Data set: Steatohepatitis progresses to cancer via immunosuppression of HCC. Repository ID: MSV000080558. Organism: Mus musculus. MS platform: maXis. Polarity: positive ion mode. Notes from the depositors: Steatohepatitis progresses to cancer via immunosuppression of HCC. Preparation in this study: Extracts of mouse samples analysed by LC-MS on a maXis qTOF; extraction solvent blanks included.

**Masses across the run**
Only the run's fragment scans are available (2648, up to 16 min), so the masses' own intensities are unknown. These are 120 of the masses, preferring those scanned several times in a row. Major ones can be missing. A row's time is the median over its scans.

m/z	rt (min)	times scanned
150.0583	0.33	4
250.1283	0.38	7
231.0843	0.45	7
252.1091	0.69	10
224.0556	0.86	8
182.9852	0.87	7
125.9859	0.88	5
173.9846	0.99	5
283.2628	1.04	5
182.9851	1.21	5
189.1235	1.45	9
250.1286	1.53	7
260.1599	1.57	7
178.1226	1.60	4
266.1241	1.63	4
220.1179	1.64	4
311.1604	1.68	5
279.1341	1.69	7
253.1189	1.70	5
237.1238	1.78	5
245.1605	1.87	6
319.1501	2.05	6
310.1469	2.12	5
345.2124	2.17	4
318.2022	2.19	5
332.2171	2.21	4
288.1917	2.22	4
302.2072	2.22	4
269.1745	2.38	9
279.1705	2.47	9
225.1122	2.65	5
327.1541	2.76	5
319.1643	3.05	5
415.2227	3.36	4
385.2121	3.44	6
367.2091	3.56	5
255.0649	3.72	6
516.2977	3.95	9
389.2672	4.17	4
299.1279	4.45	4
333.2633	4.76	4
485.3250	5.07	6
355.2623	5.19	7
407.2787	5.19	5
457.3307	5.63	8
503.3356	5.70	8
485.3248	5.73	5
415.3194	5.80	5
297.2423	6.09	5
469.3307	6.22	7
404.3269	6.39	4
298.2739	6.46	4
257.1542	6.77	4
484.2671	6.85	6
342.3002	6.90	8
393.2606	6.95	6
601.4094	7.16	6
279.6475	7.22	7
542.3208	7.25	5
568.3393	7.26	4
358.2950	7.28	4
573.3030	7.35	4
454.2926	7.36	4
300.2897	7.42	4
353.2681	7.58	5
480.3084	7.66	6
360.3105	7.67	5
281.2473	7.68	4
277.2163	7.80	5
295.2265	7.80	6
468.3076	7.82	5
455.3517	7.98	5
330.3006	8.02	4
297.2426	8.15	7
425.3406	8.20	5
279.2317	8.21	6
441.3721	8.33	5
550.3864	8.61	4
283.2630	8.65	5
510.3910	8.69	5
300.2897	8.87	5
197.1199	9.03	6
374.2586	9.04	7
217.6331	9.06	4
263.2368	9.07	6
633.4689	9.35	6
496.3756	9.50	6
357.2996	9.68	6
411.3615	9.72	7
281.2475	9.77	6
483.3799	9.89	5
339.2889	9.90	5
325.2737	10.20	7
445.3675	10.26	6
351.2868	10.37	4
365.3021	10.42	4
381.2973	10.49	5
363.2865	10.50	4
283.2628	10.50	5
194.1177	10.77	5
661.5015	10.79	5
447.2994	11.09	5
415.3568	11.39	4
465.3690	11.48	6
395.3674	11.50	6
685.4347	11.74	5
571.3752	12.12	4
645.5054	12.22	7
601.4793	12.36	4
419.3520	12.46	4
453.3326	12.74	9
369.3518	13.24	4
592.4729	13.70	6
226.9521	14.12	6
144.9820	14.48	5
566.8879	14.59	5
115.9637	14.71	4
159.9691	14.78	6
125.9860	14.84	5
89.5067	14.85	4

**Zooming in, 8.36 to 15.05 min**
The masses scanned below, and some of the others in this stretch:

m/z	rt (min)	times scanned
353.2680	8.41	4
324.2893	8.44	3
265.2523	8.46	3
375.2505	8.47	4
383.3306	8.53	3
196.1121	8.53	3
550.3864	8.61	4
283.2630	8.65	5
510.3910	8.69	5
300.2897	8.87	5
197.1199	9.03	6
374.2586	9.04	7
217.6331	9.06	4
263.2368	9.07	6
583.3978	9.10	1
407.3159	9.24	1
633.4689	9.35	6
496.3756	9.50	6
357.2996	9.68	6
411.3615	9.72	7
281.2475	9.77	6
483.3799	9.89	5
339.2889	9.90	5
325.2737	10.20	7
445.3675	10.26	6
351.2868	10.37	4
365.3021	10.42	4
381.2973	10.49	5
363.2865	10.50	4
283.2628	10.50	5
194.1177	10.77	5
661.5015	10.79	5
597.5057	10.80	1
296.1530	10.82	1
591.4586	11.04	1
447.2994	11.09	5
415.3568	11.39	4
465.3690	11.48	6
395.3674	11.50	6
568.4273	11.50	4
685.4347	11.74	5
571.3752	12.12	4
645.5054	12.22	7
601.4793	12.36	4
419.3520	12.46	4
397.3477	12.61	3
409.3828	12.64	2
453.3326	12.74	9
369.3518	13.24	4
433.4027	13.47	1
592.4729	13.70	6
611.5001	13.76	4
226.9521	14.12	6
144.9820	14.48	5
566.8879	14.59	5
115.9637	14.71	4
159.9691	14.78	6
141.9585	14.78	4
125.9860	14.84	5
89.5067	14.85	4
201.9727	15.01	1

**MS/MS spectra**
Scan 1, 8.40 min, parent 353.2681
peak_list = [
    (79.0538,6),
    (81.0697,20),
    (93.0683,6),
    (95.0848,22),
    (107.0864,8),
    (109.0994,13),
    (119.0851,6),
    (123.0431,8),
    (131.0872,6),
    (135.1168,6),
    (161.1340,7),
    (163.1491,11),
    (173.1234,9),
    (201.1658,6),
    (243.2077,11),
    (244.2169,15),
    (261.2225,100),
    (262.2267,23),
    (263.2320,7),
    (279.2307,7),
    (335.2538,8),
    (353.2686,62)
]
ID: Ion formula C21H37O4+; adduct and structure open. A better scan would help confirm this.

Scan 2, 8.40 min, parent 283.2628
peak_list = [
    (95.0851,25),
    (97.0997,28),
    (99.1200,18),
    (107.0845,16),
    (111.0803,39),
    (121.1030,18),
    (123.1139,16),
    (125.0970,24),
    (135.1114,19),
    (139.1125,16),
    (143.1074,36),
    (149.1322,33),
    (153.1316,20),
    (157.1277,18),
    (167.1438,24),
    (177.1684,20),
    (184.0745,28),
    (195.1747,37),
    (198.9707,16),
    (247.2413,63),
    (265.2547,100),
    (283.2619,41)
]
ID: Neutral losses: 2 H2O to 247.2413. Small ions: 111.0803 C7H11O+, 95.0851 C7H11+. No formula scored well. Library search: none.

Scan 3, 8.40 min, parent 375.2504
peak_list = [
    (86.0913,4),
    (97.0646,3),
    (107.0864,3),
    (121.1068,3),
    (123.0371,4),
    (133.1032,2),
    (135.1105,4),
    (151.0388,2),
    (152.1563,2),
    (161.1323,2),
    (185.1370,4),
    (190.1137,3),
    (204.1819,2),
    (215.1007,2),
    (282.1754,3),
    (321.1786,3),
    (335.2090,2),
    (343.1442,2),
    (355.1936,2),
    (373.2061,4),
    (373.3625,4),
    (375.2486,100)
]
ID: Tentative composition C21H36NaO4+. A better scan would help confirm this.

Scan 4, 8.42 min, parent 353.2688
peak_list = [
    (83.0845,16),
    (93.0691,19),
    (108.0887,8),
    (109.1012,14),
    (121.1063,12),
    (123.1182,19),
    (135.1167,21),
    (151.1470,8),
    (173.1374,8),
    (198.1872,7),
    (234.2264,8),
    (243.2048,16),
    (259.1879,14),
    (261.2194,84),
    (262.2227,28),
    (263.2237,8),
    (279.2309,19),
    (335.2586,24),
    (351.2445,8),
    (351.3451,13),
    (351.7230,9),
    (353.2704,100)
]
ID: Neutral losses: H2O to 335.2586. Small ions: 135.1167 C10H15+, 109.1012 C8H13+, 93.0691 C7H9+. No formula scored well. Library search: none.

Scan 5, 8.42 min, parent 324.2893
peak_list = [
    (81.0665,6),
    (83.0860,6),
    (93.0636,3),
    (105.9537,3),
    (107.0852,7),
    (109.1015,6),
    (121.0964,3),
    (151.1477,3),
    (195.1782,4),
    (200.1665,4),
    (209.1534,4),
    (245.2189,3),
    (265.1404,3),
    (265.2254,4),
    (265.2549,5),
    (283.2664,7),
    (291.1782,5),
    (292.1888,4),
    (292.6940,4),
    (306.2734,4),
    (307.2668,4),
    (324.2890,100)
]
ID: Ion formula C20H38NO2+; adduct and structure open.

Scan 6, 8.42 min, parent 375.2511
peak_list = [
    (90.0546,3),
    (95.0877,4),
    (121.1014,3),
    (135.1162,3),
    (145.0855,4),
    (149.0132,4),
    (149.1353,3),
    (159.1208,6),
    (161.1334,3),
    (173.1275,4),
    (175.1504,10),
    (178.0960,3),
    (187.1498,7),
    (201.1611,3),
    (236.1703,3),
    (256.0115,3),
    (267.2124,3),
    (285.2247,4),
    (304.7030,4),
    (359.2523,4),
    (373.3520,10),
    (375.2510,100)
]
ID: Tentative composition C21H36NaO4+. A better scan would help confirm this.

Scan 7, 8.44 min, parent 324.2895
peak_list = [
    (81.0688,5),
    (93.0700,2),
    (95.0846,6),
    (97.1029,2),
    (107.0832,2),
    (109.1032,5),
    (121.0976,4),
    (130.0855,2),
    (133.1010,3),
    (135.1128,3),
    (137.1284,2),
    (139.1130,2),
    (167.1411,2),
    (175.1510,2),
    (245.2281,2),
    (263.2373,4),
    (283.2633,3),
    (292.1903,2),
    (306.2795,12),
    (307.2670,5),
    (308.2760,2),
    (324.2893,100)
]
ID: Ion C20H38NO2+, likely [M+H]+ of C20H37NO2; structure open.

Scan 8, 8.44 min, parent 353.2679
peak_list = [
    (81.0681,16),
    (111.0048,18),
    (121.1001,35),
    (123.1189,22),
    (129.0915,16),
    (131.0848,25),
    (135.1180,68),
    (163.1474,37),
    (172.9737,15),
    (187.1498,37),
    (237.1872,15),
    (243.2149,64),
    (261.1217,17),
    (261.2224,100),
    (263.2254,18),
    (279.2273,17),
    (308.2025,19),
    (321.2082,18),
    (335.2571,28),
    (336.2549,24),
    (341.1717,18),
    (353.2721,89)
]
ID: Neutral losses: H2O to 335.2571. Small ions: 163.1474 C12H19+, 131.0848 C10H11+. No formula scored well. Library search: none.

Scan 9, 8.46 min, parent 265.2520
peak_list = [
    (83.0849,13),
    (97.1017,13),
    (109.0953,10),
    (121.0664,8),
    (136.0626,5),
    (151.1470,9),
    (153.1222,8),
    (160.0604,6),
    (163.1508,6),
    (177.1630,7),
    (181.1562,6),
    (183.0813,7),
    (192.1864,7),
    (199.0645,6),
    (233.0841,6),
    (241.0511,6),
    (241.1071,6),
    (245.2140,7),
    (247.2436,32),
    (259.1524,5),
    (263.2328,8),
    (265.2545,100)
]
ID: Small ions: 83.0849 C6H11+. No formula scored well. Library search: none.

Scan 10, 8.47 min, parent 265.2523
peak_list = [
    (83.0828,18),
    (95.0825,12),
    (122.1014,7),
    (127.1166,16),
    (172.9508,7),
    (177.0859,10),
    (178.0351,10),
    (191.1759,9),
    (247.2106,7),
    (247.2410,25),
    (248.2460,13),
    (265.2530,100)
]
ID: Tentative composition C18H33O+.

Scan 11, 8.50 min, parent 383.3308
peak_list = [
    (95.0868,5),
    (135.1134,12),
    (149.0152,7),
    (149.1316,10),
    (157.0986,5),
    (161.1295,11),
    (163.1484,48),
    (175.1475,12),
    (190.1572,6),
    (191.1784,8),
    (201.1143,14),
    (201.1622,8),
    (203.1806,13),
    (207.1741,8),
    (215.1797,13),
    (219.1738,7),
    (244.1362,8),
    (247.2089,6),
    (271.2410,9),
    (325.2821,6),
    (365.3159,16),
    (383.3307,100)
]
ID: Tentative composition C27H43O+.

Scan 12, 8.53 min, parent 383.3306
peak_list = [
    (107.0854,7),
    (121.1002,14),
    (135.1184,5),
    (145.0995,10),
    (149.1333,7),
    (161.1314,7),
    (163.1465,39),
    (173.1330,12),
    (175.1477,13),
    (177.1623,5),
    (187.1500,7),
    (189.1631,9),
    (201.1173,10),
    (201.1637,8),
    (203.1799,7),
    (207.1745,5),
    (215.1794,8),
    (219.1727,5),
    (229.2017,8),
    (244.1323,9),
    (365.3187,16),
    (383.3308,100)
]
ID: Ion formula C27H43O+; adduct and structure open.

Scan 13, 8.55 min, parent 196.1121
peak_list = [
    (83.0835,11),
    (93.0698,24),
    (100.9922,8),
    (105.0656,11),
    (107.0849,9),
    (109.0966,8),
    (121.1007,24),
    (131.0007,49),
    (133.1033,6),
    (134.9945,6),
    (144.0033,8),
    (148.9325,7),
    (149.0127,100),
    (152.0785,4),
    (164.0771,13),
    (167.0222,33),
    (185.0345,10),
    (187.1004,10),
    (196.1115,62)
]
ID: Tentative composition C14H14N+. May be an in-source fragment. Some main peaks are unassigned, so the spectrum may be mixed.

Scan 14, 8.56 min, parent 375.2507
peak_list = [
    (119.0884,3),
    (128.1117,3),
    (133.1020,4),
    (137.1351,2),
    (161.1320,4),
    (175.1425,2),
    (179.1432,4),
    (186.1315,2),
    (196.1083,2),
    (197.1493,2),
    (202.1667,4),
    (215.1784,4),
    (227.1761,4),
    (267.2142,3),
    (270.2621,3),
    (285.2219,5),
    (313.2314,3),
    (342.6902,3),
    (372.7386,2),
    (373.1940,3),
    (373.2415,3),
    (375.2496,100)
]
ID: Tentative composition C21H36NaO4+. A better scan would help confirm this.

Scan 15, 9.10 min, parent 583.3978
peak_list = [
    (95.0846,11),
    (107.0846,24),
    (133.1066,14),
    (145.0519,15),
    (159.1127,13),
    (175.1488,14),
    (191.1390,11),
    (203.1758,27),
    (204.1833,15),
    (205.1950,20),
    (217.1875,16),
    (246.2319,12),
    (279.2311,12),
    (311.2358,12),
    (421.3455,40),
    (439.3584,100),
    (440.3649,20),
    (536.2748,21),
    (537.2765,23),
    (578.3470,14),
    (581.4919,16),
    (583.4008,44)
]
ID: Tentative composition C36H55O6+.

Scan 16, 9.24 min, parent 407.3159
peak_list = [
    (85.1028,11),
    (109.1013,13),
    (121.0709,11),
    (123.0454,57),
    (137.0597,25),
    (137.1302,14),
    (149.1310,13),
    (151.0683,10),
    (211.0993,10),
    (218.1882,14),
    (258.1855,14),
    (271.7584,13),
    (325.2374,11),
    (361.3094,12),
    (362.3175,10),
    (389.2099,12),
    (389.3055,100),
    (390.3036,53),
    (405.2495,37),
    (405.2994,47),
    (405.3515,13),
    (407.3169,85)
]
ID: Tentative composition C25H43O4+.

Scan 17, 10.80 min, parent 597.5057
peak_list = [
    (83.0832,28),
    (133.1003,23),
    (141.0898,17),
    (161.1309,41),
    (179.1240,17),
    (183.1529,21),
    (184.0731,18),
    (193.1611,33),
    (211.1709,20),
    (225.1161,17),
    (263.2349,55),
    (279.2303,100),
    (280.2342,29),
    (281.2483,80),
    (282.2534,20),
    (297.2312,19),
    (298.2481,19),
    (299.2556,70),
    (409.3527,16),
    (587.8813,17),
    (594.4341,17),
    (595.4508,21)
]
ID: Tentative composition C36H69O6+. A better scan would help confirm this.

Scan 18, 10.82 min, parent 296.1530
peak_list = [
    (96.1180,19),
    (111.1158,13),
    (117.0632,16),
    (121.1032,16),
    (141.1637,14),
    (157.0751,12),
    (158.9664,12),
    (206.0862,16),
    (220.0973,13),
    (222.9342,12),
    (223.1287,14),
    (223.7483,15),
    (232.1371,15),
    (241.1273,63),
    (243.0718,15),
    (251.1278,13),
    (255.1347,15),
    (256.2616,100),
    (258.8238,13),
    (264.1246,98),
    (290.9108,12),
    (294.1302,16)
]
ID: Neutral losses: CH2O2 + H2O to 232.1371. Small ions: 141.1637 C10H21+. No formula scored well. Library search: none.

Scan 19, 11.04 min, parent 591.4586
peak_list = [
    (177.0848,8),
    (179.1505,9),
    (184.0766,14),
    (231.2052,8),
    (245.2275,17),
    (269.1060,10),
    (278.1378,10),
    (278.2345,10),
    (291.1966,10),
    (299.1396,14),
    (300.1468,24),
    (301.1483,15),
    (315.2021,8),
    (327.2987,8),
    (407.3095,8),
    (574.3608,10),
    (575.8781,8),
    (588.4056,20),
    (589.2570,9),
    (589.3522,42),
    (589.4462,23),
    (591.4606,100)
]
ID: No formula scored well. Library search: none.

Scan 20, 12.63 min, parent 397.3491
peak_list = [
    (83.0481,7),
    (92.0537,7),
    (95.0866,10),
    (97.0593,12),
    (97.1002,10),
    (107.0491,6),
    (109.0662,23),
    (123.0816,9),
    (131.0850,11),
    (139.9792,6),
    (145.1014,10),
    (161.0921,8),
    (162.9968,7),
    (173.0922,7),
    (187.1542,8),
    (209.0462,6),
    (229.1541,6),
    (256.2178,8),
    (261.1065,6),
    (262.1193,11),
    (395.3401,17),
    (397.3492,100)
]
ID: Small ions: 173.0922 C7H13N2O3+, 161.0921 C6H13N2O3+, 145.1014 C11H13+, 131.0850 C10H11+, 107.0491 C7H7O+. No formula scored well. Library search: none.

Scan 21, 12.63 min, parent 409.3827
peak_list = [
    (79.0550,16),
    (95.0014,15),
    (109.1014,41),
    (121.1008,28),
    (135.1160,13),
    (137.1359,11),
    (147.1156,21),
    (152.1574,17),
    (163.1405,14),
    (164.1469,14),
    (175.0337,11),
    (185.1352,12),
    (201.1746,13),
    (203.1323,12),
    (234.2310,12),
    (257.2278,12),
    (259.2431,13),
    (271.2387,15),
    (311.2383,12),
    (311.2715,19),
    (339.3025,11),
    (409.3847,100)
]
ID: Small ions: 135.1160 C10H15+, 121.1008 C9H13+, 109.1014 C8H13+. No formula scored well. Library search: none.

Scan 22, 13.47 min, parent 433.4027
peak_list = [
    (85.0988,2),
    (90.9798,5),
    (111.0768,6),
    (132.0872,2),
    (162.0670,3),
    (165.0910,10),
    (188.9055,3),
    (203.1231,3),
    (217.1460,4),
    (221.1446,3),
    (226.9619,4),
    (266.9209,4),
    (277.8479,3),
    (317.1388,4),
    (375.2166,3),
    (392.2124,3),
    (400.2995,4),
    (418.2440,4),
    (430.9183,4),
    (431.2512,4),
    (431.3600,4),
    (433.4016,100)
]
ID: Tentative composition C29H53O2+. A better scan would help confirm this.

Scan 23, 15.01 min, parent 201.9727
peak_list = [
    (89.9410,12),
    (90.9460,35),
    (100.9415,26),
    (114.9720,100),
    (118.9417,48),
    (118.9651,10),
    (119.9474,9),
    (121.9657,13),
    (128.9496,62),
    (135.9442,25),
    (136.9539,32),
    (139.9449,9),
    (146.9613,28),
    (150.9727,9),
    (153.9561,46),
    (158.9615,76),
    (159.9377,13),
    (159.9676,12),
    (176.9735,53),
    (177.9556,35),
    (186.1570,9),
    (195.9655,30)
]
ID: Likely inorganic or metal-containing ion.

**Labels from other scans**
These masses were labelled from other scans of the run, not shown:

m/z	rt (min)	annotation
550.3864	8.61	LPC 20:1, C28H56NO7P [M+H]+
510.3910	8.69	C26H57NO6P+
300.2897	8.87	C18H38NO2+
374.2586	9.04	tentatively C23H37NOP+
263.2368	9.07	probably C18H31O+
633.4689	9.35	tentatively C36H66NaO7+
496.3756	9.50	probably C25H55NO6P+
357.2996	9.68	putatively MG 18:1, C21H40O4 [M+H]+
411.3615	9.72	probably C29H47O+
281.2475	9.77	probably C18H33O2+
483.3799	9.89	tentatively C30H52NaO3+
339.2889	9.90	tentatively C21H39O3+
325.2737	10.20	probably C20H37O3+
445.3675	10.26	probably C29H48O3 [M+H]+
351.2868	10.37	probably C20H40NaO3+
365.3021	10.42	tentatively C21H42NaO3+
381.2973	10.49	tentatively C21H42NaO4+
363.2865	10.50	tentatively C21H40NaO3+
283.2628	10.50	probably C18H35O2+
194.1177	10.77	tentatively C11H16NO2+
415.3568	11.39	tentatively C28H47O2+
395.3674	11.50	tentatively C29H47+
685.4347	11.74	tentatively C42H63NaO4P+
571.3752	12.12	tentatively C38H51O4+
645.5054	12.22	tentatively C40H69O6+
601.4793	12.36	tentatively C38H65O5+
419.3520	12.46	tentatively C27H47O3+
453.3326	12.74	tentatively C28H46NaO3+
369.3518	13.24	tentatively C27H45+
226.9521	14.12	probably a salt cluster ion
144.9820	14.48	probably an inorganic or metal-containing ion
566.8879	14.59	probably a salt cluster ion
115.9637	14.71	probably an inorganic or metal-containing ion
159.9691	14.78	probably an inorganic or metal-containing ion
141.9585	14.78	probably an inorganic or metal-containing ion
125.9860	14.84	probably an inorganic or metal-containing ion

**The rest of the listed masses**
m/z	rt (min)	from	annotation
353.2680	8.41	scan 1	probably C21H37O4+
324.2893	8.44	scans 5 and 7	probably C20H37NO2 [M+H]+
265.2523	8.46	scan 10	tentatively C18H33O+
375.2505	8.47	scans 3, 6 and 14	tentatively C21H36NaO4+
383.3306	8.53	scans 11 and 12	tentatively C27H43O+
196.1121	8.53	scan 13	tentatively C14H14N+ (the spectrum may be mixed)
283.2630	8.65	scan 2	unassigned
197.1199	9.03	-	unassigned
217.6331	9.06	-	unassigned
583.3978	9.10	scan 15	tentatively C36H55O6+
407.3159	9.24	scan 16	tentatively C25H43O4+
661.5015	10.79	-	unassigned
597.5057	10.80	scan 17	tentatively C36H69O6+
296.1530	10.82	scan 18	unassigned
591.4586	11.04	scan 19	unassigned
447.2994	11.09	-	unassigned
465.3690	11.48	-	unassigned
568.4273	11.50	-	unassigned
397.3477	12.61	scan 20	unassigned
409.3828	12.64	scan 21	unassigned
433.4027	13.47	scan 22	tentatively C29H53O2+
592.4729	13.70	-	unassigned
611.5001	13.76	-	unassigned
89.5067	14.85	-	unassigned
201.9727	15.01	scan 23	probably an inorganic or metal-containing ion